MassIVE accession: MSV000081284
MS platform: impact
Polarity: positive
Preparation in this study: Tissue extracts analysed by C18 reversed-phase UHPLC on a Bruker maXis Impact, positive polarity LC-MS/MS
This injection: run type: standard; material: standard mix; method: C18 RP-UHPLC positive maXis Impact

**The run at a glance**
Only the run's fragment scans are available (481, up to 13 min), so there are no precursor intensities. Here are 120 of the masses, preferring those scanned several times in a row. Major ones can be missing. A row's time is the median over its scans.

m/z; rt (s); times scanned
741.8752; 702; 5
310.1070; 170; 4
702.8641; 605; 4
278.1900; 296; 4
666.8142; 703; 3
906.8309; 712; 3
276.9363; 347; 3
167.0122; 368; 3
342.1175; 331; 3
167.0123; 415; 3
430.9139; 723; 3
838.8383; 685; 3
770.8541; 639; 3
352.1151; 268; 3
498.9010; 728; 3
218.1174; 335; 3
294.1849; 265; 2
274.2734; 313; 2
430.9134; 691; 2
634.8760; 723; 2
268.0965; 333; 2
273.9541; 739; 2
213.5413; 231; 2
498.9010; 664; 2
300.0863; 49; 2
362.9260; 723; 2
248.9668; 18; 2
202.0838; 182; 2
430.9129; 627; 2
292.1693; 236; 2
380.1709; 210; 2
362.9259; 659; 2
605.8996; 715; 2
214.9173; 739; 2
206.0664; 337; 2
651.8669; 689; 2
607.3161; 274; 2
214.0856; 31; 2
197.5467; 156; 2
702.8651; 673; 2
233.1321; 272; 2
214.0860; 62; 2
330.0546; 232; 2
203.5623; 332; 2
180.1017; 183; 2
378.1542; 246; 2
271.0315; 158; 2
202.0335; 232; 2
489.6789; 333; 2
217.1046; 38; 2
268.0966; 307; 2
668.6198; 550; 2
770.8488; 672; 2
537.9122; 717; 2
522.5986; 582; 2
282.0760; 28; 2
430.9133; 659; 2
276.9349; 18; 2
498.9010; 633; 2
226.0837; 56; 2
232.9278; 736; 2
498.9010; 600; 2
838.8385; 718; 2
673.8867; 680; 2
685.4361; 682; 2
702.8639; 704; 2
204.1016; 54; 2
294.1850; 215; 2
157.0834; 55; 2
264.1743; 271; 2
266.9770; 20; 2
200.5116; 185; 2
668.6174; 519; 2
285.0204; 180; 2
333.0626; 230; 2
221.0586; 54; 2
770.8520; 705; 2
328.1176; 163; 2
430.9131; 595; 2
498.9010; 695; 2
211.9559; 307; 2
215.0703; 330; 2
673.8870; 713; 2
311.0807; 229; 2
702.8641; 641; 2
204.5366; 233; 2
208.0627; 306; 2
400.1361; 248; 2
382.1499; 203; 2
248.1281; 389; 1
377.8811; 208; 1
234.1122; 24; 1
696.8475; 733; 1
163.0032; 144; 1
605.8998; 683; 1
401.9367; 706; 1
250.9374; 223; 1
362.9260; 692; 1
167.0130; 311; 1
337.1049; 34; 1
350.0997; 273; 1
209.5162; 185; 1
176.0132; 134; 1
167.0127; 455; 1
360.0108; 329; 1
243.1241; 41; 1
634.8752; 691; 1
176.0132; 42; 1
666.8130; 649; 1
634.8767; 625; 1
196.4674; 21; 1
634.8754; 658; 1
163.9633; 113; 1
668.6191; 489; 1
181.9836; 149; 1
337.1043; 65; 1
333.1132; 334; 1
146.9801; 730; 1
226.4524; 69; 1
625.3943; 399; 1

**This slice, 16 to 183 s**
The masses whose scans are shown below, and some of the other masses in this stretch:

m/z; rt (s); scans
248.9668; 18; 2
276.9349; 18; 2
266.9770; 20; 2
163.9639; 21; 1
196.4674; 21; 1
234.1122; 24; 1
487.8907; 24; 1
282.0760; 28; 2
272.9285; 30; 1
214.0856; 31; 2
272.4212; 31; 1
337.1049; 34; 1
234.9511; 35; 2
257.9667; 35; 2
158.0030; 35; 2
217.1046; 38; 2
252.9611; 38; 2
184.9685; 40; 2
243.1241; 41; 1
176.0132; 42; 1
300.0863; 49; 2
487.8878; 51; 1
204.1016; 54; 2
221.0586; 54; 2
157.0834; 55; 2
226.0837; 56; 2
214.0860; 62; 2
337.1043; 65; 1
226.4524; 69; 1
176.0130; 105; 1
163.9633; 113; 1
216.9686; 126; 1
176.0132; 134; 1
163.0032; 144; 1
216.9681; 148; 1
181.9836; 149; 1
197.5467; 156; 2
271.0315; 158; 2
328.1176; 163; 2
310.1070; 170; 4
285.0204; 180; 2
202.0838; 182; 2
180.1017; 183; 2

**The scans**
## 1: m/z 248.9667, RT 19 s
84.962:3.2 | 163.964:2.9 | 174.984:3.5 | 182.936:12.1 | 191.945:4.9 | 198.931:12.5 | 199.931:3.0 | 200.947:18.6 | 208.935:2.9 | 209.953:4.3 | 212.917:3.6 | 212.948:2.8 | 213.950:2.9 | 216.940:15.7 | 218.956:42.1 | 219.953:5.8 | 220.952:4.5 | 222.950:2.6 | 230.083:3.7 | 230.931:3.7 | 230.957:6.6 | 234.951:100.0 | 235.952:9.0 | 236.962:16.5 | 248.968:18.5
Reads as inorganic or metal-containing ion. Estimated probability 0.80.

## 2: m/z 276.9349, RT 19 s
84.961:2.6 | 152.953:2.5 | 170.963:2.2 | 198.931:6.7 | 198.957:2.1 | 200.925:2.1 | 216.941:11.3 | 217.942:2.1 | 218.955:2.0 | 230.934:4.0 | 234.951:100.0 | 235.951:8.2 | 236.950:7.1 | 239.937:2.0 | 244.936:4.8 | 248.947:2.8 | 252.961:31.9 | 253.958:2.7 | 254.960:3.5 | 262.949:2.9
Reads as inorganic or metal-containing ion. Estimated probability 0.80.

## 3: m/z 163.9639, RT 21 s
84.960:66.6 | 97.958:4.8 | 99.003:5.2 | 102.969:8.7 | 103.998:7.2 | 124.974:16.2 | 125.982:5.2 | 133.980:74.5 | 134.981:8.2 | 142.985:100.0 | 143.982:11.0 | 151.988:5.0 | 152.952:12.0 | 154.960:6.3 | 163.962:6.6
Reads as inorganic or metal-containing ion. Estimated probability 0.80.

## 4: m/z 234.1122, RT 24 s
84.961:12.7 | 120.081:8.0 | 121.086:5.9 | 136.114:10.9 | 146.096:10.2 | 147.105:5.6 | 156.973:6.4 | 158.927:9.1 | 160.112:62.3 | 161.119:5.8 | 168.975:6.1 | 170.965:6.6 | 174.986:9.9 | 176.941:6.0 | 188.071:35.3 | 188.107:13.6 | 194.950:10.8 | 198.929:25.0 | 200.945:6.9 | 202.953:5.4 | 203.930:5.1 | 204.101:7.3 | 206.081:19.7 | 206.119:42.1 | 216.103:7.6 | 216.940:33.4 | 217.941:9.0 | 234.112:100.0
Ion C13H16NO3+, likely [M+H]+ of C13H15NO3; structure open. Estimated probability 0.82.
Peak formulas, by exact mass: m/z 120.081 C8H10N+; m/z 146.096 C10H12N+ loss of C3H4O3; m/z 160.112 C11H14N+ loss of C2H2O3; m/z 188.071 C11H10NO2+ loss of C2H6O; m/z 188.107 C12H14NO+ loss of CH2O2; m/z 204.101 C12H14NO2+ loss of CH2O; m/z 206.081 C11H12NO3+ loss of C2H4; m/z 206.119 C12H16NO2+ loss of CO; m/z 216.103 C13H14NO2+ loss of H2O; m/z 234.112 C13H16NO3+ precursor

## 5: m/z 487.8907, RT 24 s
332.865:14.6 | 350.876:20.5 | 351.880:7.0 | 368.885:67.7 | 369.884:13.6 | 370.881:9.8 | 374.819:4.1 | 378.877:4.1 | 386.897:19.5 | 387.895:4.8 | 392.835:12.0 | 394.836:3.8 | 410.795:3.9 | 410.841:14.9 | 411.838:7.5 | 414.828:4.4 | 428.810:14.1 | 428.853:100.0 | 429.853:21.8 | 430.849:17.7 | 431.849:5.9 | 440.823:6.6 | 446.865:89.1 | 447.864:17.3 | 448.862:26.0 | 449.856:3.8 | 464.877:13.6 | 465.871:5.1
Reads as inorganic or metal-containing ion. Estimated probability 0.80.

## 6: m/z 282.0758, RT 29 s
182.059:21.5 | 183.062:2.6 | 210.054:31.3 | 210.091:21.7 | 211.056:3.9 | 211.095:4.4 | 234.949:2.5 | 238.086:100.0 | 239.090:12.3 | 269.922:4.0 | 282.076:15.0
Ion C16H12NO4+, likely [M+H]+ of C16H11NO4; structure open. Estimated probability 0.81.
Peak formulas, by exact mass: m/z 182.059 C12H8NO+; m/z 210.054 C13H8NO2+ loss of C3H4O2; m/z 210.091 C14H12NO+ loss of C2O3; m/z 238.086 C15H12NO2+ loss of CO2; m/z 282.076 C16H12NO4+ precursor

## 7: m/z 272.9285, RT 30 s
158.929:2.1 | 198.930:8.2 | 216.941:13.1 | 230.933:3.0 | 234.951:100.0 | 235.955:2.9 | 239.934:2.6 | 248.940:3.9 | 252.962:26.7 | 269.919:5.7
Reads as inorganic or metal-containing ion. Estimated probability 0.80.

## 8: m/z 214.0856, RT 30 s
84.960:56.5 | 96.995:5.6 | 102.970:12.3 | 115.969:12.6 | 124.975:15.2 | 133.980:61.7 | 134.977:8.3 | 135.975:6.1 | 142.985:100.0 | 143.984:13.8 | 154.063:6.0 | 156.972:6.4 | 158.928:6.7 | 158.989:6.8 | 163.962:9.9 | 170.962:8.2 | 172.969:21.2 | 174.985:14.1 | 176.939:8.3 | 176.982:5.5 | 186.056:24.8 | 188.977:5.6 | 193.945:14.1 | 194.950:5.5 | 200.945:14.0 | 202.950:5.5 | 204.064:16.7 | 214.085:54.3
Probably not a sample metabolite as such: calcium adduct ion, CaC7H19O3Na+. Estimated probability 0.51.

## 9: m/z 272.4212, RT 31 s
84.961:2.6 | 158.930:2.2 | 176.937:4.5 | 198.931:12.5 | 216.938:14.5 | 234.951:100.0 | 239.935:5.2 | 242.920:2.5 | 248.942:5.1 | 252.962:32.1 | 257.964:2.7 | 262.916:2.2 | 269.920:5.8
Reads as inorganic or metal-containing ion. Estimated probability 0.80.

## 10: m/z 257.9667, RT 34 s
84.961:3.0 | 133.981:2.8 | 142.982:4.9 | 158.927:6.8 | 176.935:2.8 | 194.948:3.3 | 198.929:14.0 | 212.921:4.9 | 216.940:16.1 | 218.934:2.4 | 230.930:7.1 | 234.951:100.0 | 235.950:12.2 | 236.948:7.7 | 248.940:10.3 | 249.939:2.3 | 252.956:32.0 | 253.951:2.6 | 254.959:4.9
Reads as inorganic or metal-containing ion. Estimated probability 0.80.

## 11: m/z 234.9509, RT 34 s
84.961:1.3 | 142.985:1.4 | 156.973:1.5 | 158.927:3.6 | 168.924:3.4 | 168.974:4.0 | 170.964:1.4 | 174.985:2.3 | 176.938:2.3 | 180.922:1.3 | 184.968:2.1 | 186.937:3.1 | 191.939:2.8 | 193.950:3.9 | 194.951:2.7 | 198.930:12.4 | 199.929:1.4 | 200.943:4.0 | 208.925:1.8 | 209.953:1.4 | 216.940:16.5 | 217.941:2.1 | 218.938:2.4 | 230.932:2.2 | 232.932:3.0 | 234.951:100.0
Reads as inorganic or metal-containing ion. Estimated probability 0.80.

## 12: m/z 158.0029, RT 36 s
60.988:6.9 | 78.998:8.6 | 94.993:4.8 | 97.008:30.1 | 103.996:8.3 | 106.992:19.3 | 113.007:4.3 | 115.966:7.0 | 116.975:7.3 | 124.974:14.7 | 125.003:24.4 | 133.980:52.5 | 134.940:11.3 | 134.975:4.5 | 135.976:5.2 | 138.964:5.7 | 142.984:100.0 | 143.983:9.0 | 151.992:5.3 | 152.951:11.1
Reads as inorganic or metal-containing ion. Estimated probability 0.80.

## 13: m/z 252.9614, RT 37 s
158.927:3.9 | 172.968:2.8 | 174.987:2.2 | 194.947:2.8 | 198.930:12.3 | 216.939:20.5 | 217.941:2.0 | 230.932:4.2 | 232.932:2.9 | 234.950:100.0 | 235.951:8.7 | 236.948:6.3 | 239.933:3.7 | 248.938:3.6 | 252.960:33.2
Reads as inorganic or metal-containing ion. Estimated probability 0.80.

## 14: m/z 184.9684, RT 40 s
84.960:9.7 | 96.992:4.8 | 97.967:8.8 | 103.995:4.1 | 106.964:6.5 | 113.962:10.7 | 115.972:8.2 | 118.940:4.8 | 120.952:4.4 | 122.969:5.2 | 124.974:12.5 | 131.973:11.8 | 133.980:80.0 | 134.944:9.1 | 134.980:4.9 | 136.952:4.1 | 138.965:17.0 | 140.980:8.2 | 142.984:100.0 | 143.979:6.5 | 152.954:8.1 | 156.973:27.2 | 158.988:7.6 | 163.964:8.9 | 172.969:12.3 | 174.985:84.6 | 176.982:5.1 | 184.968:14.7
Reads as inorganic or metal-containing ion. Estimated probability 0.80.

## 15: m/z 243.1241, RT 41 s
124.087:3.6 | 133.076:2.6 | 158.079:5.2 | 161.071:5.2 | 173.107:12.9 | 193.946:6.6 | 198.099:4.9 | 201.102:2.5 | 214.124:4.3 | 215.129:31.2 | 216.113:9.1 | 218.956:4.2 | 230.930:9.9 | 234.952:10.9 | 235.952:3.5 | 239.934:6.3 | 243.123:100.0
Ion C13H15N4O+, likely [M+H]+ of C13H14N4O; structure open. Estimated probability 0.85.
Structure candidates for C13H14N4O [M+H]+, most likely first: 0.14 N-[4-[(4,6-dimethylpyrimidin-2-yl)amino]phenyl]formamide, Cc1cc(C)nc(Nc2ccc(NC=O)cc2)n1; 0.86 not listed
Peak formulas, by exact mass: m/z 124.087 C6H10N3+; m/z 133.076 C8H9N2+; m/z 161.071 C9H9N2O+ loss of C4H6N2; m/z 173.107 C11H13N2+ loss of C2H2N2O; m/z 201.102 C12H13N2O+ loss of CH2N2; m/z 215.129 C12H15N4+ loss of CO; m/z 216.113 C12H14N3O+ loss of HCN; m/z 243.123 C13H15N4O+ precursor

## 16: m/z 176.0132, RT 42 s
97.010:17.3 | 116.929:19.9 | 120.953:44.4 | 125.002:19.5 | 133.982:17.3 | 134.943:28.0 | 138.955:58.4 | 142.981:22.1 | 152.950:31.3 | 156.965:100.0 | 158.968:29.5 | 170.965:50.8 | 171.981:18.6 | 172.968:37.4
Reads as inorganic or metal-containing ion. Estimated probability 0.80.

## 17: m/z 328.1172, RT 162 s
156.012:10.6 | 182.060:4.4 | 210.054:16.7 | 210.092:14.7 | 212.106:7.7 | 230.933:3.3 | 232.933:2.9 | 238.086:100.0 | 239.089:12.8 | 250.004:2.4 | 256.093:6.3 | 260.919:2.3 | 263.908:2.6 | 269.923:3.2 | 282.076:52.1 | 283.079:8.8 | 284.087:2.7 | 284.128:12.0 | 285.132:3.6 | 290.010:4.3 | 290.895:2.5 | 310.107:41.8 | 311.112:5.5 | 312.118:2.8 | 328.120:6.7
Ion C18H18NO5+, likely [M+H]+ of C18H17NO5; structure open. Estimated probability 0.95.
Peak formulas, by exact mass: m/z 182.060 C12H8NO+; m/z 210.054 C13H8NO2+; m/z 210.092 C14H12NO+; m/z 212.106 C14H14NO+; m/z 238.086 C15H12NO2+ loss of C3H6O3; m/z 282.076 C16H12NO4+ loss of C2H6O; m/z 284.128 C17H18NO3+ loss of CO2; m/z 310.107 C18H16NO4+ loss of H2O; m/z 328.120 C18H18NO5+ precursor

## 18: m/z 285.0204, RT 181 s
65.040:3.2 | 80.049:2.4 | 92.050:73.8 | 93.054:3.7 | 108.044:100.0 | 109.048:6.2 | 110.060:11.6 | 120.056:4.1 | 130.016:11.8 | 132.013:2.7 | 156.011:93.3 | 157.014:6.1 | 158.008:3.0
[M+H]+, C10H9ClN4O2S, Nc1ccc(S(=O)(=O)Nc2ccc(Cl)nn2)cc1, Sulfachloropyridazine [level 2].
Peak formulas, by exact mass: m/z 65.040 C5H5+; m/z 80.049 C5H6N+; m/z 92.050 C6H6N+ (piece *c1ccc(N)cc1); m/z 108.044 C6H6NO+; m/z 110.060 C6H8NO+; m/z 120.056 C6H6N3+; m/z 130.016 C4H5ClN3+ (piece *Nc1ccc(Cl)nn1); m/z 156.011 C6H6NO2S+ (piece *S(=O)(=O)c1ccc(N)cc1)

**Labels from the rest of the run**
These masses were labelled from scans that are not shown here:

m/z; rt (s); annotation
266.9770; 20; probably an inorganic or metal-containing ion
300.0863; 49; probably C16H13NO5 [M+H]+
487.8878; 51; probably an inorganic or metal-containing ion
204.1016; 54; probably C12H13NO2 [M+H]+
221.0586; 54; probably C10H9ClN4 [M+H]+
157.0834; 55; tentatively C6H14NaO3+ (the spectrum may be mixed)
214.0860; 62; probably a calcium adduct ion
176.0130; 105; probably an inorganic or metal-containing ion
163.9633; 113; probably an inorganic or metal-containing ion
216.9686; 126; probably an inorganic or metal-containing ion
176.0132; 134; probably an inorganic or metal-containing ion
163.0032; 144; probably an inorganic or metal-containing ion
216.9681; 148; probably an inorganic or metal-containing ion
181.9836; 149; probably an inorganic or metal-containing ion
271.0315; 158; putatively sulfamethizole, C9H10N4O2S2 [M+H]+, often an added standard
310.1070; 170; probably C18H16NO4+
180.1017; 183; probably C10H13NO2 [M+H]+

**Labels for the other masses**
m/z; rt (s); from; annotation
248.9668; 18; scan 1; probably an inorganic or metal-containing ion
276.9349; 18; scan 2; probably an inorganic or metal-containing ion
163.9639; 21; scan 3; probably an inorganic or metal-containing ion
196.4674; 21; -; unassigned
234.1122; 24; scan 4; probably C13H15NO3 [M+H]+
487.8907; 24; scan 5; probably an inorganic or metal-containing ion
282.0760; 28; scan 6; probably C16H11NO4 [M+H]+
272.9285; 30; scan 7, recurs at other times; probably an inorganic or metal-containing ion (perhaps background, or a peak's tail)
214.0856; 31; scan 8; probably a calcium adduct ion
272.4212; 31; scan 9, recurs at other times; probably an inorganic or metal-containing ion (perhaps background, or a peak's tail)
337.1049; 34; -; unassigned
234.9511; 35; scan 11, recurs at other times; probably an inorganic or metal-containing ion (perhaps background, or a peak's tail)
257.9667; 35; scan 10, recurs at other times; probably an inorganic or metal-containing ion (perhaps background, or a peak's tail)
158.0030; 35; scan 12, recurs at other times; probably an inorganic or metal-containing ion (perhaps background, or a peak's tail)
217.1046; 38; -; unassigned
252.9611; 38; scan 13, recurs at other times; probably an inorganic or metal-containing ion (perhaps background, or a peak's tail)
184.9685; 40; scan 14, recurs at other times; probably an inorganic or metal-containing ion (perhaps background, or a peak's tail)
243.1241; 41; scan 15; probably C13H14N4O [M+H]+
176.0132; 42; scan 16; probably an inorganic or metal-containing ion
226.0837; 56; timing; probably [M+Na]+ of the molecule that gives 204.1016 (C12H13NO2)
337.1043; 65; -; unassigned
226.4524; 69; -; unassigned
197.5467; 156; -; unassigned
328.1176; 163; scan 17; probably C18H17NO5 [M+H]+
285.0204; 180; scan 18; putatively Sulfachloropyridazine, C10H9ClN4O2S [M+H]+, often an added standard
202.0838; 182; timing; probably [M+Na]+ of the molecule that gives 180.1017 (C10H13NO2)

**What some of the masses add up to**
- At 54 s, 2 masses probably come from one molecule, C12H13NO2: 204.1016 [M+H]+ and 226.0837 [M+Na]+.
- At 183 s, 2 masses probably come from one molecule, C10H13NO2: 180.1017 [M+H]+ and 202.0838 [M+Na]+.